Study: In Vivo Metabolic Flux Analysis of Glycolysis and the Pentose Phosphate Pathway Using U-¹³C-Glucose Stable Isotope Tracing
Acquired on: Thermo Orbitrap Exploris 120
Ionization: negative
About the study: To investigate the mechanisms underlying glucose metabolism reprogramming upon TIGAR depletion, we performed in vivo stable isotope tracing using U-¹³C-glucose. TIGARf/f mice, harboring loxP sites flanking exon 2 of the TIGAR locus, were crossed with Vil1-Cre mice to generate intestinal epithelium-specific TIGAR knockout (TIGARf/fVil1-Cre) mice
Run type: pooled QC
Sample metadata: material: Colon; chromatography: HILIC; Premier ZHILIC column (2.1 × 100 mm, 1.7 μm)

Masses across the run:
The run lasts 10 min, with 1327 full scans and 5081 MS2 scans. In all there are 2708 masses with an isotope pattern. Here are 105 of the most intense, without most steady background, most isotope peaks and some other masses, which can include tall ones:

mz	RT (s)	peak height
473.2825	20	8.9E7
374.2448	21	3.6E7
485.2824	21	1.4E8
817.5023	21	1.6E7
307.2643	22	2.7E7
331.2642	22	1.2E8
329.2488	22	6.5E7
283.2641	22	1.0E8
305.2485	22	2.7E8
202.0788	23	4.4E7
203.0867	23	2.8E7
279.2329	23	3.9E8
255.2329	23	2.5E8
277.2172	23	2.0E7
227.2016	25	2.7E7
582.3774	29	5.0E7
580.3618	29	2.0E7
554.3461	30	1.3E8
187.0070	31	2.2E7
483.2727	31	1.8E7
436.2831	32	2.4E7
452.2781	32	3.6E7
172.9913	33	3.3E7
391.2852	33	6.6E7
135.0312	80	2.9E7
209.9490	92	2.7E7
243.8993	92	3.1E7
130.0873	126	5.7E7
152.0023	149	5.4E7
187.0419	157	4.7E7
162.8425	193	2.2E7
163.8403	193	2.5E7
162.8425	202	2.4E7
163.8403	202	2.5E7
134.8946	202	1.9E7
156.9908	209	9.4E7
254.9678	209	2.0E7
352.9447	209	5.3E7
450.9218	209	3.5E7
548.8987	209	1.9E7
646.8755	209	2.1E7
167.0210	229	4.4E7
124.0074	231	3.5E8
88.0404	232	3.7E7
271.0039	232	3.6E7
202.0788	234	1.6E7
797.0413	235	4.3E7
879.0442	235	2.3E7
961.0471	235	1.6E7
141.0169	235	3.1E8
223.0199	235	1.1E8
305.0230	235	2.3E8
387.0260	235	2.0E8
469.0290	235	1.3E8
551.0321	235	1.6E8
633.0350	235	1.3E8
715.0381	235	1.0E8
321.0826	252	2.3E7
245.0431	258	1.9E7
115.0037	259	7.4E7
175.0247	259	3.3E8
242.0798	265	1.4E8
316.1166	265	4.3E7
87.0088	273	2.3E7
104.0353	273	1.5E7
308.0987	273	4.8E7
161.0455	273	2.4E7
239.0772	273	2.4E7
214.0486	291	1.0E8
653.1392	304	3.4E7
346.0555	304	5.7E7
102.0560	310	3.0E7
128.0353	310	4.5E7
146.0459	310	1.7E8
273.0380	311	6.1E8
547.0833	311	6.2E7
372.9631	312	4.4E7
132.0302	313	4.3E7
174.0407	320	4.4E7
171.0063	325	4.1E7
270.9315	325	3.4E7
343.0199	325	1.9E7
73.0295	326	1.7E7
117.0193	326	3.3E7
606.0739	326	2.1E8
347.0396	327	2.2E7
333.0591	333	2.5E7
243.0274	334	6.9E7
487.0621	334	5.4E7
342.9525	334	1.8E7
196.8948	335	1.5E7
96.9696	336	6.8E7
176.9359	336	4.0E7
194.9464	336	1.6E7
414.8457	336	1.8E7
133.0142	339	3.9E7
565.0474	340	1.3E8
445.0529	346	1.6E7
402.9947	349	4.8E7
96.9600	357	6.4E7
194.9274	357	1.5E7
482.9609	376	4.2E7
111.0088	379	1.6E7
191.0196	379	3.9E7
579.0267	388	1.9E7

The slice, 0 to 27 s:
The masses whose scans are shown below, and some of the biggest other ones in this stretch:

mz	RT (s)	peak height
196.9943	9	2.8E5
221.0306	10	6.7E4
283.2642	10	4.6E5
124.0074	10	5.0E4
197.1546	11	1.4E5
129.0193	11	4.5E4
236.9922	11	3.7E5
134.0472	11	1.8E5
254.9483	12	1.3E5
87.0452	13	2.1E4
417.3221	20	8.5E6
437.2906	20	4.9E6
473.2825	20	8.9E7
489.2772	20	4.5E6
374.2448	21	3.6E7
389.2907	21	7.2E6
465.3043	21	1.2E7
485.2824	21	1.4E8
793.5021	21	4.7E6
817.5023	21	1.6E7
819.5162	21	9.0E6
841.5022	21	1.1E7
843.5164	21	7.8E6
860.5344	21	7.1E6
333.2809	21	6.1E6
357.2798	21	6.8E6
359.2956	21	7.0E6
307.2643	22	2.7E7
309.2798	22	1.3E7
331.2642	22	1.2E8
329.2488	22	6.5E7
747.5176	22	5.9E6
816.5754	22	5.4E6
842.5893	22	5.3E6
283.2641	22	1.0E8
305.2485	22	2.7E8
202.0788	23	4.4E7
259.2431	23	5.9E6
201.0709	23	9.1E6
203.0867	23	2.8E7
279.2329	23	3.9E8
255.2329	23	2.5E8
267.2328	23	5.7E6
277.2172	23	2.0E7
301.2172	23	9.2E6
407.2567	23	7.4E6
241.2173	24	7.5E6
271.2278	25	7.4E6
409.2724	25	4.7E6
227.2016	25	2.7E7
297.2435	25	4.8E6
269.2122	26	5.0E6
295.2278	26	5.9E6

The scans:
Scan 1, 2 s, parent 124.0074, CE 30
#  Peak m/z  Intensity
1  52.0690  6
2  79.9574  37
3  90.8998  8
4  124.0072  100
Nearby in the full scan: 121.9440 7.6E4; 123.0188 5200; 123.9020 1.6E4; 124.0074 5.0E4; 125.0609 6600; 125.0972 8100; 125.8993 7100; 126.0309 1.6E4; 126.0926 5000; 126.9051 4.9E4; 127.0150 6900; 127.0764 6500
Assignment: C2H6NO3S-; most likely C2H7NO3S as [M-H]-. No structure assigned.
Structure candidates for C2H7NO3S [M-H]-, most likely first:
- Taurine, NCCS(=O)(=O)O (0.48)
- dimethylsulfamic acid, CN(C)S(=O)(=O)O (0.04)
- something else (0.48)

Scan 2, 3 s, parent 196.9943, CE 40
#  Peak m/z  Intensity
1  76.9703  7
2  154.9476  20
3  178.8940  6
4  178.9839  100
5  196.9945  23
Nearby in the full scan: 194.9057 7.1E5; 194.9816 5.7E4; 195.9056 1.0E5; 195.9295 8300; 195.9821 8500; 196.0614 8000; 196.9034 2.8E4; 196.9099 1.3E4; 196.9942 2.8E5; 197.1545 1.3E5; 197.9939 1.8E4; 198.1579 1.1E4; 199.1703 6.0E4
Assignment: Likely inorganic or metal-containing ion.

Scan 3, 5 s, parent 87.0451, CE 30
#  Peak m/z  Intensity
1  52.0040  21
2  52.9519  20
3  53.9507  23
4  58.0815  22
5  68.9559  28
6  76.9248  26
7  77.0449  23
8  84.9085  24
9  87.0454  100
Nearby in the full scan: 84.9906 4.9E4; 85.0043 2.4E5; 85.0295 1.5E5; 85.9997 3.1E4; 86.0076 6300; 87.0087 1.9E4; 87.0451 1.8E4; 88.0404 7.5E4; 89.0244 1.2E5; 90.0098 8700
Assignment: Best ion formula, uncertain: C4H7O2-. Some main peaks are unassigned, so the spectrum may be mixed. The spectrum may be mixed.

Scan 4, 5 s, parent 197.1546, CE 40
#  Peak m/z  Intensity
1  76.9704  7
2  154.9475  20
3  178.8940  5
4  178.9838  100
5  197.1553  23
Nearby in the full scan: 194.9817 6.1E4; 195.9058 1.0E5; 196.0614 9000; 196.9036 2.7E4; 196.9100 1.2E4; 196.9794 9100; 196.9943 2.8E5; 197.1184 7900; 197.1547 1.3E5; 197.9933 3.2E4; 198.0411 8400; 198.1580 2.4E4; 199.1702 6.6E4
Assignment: Best ion formula, uncertain: C12H21O2-. Some main peaks are unassigned, so the spectrum may be mixed. The spectrum may be mixed.

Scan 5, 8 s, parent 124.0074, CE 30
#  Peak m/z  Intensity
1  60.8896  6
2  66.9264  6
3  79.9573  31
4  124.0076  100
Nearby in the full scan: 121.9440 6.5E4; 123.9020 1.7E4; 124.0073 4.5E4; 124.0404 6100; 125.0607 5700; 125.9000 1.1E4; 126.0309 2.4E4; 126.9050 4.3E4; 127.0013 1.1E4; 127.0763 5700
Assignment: C2H6NO3S-; most likely C2H7NO3S as [M-H]-. No structure assigned.
Structure candidates for C2H7NO3S [M-H]-, most likely first:
- Taurine, NCCS(=O)(=O)O (0.48)
- dimethylsulfamic acid, CN(C)S(=O)(=O)O (0.04)
- something else (0.48)

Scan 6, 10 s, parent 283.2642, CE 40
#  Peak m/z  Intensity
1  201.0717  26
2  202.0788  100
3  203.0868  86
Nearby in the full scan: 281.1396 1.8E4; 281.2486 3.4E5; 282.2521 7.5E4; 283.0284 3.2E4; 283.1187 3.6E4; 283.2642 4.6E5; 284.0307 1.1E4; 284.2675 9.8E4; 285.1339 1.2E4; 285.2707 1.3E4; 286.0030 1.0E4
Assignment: Ion formula C18H35O2-; adduct and structure open. Some main peaks are unassigned, so the spectrum may be mixed.

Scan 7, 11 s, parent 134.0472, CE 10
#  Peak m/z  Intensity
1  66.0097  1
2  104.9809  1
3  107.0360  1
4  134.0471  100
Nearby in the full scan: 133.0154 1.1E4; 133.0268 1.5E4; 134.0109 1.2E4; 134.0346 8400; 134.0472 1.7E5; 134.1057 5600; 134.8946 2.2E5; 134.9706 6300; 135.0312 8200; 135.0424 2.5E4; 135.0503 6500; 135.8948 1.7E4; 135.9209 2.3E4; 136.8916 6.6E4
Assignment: Ion formula C5H4N5-; adduct and structure open.
Peak formulas, by exact mass:
- 107.0360 C4H3N4- (HCN lost)
- 134.0471 precursor

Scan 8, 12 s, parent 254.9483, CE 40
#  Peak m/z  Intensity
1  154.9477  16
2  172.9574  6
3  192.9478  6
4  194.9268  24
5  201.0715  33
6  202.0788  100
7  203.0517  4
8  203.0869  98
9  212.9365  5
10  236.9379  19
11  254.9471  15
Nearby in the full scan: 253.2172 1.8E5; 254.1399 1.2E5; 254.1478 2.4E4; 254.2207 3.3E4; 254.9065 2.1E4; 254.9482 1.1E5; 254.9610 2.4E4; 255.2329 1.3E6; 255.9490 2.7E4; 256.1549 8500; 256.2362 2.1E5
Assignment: Formula: undetermined. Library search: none. The spectrum may be mixed.

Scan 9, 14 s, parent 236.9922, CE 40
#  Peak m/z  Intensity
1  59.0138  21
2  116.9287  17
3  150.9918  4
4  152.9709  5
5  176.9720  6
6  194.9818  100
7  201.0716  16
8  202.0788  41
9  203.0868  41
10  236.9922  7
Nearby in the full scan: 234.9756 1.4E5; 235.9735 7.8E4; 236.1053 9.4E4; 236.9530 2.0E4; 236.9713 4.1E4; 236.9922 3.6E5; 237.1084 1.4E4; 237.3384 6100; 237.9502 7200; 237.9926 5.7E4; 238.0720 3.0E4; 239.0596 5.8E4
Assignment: Losses from the precursor: C2H2O to 194.9818. Fragments with one fitting formula: 59.0138 C2H3O2-. Formula: undetermined. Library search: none.

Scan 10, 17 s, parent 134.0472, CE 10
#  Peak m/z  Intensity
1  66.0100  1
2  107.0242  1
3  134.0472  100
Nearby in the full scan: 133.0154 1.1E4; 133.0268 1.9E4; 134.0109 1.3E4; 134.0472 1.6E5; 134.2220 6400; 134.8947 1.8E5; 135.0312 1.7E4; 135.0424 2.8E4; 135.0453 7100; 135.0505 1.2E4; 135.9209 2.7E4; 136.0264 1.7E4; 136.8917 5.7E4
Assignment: Ion formula C5H4N5-; adduct and structure open.

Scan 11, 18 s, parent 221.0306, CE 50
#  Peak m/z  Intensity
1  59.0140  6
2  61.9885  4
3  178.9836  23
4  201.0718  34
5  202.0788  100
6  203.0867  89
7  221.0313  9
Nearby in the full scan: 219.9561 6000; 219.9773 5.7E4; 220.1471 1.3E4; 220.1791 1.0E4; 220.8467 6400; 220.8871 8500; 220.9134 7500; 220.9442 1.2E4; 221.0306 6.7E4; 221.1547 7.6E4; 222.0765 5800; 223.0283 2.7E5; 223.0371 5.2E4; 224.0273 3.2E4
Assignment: Fragments with one fitting formula: 59.0140 C2H3O2-. Formula: undetermined. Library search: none. The spectrum may be mixed.

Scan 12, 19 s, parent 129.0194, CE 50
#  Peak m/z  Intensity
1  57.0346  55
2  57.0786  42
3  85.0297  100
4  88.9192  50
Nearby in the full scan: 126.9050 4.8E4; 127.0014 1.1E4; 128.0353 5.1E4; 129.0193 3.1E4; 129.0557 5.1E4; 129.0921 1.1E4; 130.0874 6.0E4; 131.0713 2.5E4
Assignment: Ion formula C5H5O4-; adduct and structure open.
Peak formulas, by exact mass:
- 57.0346 C3H5O- (C2O3 lost)
- 85.0297 C4H5O2- (CO2 lost)

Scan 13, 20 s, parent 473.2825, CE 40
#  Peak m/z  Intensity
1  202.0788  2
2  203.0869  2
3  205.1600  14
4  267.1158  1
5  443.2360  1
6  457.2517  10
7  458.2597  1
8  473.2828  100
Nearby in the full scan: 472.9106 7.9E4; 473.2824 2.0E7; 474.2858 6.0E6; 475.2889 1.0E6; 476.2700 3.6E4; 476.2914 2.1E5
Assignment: C28H42O4P-; most likely C28H43O4P as [M-H]-. No structure assigned.
Structure candidates for C28H43O4P [M-H]-, most likely first:
- bis(2,4-ditert-butylphenyl) hydrogen phosphate, CC(C)(C)c1ccc(OP(=O)(O)Oc2ccc(C(C)(C)C)cc2C(C)(C)C)c(C(C)(C)C)c1 (0.24)
- bis(3,5-ditert-butyl-4-hydroxyphenyl)phosphinic acid, CC(C)(C)c1cc(P(=O)(O)c2cc(C(C)(C)C)c(O)c(C(C)(C)C)c2)cc(C(C)(C)C)c1O (0.22)
- bis(3,5-ditert-butylphenyl) hydrogen phosphate, CC(C)(C)c1cc(OP(=O)(O)Oc2cc(C(C)(C)C)cc(C(C)(C)C)c2)cc(C(C)(C)C)c1 (0.09)
- CC(C)(C)CC(C)(C)c1ccc(OP(=O)(O)Oc2ccc(C(C)(C)CC(C)(C)C)cc2)cc1 (0.06)
- something else (0.39)
Peak formulas, by exact mass:
- 205.1600 C14H21O-
- 267.1158 C14H20O3P-
- 443.2360 C26H36O4P- (C2H6 lost)
- 457.2517 C27H38O4P- (CH4 lost)
- 473.2828 precursor

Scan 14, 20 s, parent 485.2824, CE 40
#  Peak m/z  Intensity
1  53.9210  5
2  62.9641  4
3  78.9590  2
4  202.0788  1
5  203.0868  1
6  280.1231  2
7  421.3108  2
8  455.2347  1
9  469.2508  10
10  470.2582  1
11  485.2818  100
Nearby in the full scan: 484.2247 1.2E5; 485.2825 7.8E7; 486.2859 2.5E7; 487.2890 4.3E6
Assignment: Best ion formula, uncertain: C29H42O4P-. Likely class: Organic phosphoric acids and derivatives.
Peak formulas, by exact mass:
- 78.9590 O3P-
- 280.1231 C15H21O3P-•
- 455.2347 C27H36O4P- (C2H6 lost)
- 469.2508 C28H38O4P- (CH4 lost)
- 485.2818 precursor

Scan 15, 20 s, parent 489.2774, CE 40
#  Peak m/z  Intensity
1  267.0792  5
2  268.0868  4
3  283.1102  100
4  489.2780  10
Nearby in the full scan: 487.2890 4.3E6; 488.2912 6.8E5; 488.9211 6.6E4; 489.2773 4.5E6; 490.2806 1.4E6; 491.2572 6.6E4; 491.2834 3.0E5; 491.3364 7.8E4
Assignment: C28H42O5P-; most likely C28H43O5P as [M-H]-. No structure assigned.
Peak formulas, by exact mass:
- 267.0792 C13H16O4P-
- 283.1102 C14H20O4P-
- 489.2780 precursor

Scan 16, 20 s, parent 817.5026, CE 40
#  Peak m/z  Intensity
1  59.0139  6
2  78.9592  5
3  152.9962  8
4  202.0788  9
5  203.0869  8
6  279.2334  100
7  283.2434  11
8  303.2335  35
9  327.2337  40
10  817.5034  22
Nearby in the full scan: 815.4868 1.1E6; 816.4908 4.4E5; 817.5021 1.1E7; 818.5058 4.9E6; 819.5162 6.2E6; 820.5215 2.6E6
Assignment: [M-H]- of PG 40:8, C46H75O10P (rule-based lipid annotation).
Peak formulas, by exact mass:
- 59.0139 C2H3O2-
- 78.9592 O3P-
- 152.9962 C3H6O5P-
- 279.2334 C18H31O2-
- 283.2434 C21H31-
- 303.2335 C20H31O2-
- 327.2337 C22H31O2-
- 817.5034 precursor

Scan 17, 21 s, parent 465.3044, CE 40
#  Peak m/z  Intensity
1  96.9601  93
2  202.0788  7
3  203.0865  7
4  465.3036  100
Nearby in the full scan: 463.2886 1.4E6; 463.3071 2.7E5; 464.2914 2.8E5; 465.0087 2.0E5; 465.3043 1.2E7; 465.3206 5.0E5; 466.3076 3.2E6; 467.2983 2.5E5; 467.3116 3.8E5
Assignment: cholesterol sulfate, CC(C)CCCC(C)C1CCC2C3CC=C4CC(OS(=O)(=O)O)CCC4(C)C3CCC12C or a close isomer (C27H46O4S, [M-H]-).
Structure candidates for C27H46O4S [M-H]-, most likely first:
- cholesterol sulfate, CC(C)CCCC(C)C1CCC2C3CC=C4CC(OS(=O)(=O)O)CCC4(C)C3CCC12C (0.41)
- CC(CCC(C)(C)C)C1CCC2C3CC=C4CC(OS(=O)(=O)O)CCC4(C)C3CCC12C (0.04)
- something else (0.55)
Peak formulas, by exact mass:
- 96.9601 HO4S-
- 465.3036 precursor

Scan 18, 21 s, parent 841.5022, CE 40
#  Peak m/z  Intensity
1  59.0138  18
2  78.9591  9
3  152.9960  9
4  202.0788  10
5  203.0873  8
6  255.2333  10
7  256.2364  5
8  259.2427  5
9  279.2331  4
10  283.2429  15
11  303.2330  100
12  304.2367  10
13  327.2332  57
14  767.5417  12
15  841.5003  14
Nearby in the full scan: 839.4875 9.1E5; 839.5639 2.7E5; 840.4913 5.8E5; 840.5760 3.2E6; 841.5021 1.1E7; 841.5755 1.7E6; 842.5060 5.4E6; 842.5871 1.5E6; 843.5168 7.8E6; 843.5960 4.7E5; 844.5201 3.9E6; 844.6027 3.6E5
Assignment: Level 3: PG 20:4_22:6 | C48H75O10P | [M-H]-. Double-bond positions are not determined.
Peak formulas, by exact mass:
- 59.0138 C2H3O2-
- 78.9591 O3P-
- 152.9960 C3H6O5P-
- 255.2333 C16H31O2-
- 259.2427 C19H31-
- 279.2331 C18H31O2-
- 283.2429 C21H31-
- 303.2330 C20H31O2-
- 327.2332 C22H31O2-
- 841.5003 precursor

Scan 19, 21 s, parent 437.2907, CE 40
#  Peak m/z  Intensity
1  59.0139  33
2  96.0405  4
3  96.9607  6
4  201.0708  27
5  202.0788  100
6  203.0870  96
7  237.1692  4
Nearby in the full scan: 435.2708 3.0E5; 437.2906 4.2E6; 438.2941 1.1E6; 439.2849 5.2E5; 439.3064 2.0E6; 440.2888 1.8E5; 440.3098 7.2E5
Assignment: Level 4: C25H41O6-.
Peak formulas, by exact mass:
- 59.0139 C2H3O2-

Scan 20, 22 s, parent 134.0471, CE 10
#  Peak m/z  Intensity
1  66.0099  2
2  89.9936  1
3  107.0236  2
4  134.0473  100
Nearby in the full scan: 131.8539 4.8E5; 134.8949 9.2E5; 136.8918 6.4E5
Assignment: Ion formula C5H4N5-; adduct and structure open.

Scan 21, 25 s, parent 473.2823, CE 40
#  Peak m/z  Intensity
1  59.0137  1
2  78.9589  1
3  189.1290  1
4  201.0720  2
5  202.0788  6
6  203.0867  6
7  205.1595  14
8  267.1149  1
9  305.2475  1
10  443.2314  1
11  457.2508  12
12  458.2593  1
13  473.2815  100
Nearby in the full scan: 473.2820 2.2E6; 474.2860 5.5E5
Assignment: C28H42O4P-; most likely C28H43O4P as [M-H]-. No structure assigned.
Structure candidates for C28H43O4P [M-H]-, most likely first:
- bis(2,4-ditert-butylphenyl) hydrogen phosphate, CC(C)(C)c1ccc(OP(=O)(O)Oc2ccc(C(C)(C)C)cc2C(C)(C)C)c(C(C)(C)C)c1 (0.24)
- bis(3,5-ditert-butyl-4-hydroxyphenyl)phosphinic acid, CC(C)(C)c1cc(P(=O)(O)c2cc(C(C)(C)C)c(O)c(C(C)(C)C)c2)cc(C(C)(C)C)c1O (0.22)
- bis(3,5-ditert-butylphenyl) hydrogen phosphate, CC(C)(C)c1cc(OP(=O)(O)Oc2cc(C(C)(C)C)cc(C(C)(C)C)c2)cc(C(C)(C)C)c1 (0.09)
- CC(C)(C)CC(C)(C)c1ccc(OP(=O)(O)Oc2ccc(C(C)(C)CC(C)(C)C)cc2)cc1 (0.06)
- something else (0.39)
Peak formulas, by exact mass:
- 78.9589 O3P-
- 189.1290 C13H17O-
- 205.1595 C14H21O-
- 267.1149 C14H20O3P-
- 457.2508 C27H38O4P- (CH4 lost)
- 473.2815 precursor

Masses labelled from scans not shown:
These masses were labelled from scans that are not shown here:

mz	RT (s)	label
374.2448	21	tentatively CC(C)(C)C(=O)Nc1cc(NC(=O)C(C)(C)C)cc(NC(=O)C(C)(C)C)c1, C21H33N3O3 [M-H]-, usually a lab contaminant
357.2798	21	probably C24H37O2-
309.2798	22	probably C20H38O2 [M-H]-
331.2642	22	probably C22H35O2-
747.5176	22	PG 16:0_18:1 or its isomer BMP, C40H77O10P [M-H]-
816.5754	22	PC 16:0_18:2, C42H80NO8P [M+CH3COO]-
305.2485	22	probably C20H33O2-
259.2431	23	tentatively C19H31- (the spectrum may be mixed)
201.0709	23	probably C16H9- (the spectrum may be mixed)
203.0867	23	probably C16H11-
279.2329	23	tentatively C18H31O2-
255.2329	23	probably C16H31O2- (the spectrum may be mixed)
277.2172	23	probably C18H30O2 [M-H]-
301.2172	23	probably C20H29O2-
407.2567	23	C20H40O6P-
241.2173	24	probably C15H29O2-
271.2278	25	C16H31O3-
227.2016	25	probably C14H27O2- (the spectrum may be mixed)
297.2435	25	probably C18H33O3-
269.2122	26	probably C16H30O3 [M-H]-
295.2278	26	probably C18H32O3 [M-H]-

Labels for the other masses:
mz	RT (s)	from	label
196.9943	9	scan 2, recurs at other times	probably an inorganic or metal-containing ion (perhaps background, or a peak's tail)
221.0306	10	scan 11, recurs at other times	no label (perhaps background, or a peak's tail)
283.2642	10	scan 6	probably C18H35O2- (the spectrum may be mixed)
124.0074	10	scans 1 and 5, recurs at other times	probably C2H7NO3S [M-H]- (perhaps background, or a peak's tail)
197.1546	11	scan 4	tentatively C12H21O2- (the spectrum may be mixed)
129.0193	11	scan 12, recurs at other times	C5H5O4- (perhaps background, or a peak's tail)
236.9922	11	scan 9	no label
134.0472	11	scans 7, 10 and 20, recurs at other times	C5H4N5- (perhaps background, or a peak's tail)
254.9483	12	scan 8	no label
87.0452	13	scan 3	tentatively C4H7O2- (the spectrum may be mixed)
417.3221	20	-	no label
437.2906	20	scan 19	C25H41O6-
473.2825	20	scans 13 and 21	probably C28H43O4P [M-H]-
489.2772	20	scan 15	probably C28H43O5P [M-H]-
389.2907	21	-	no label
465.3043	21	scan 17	cholesterol sulfate or an isomer, C27H46O4S [M-H]-
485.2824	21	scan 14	tentatively C29H42O4P-
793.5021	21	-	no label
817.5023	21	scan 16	PG 40:8 or its isomer BMP, C46H75O10P [M-H]-
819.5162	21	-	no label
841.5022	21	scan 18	PG 20:4_22:6 or its isomer BMP, C48H75O10P [M-H]-
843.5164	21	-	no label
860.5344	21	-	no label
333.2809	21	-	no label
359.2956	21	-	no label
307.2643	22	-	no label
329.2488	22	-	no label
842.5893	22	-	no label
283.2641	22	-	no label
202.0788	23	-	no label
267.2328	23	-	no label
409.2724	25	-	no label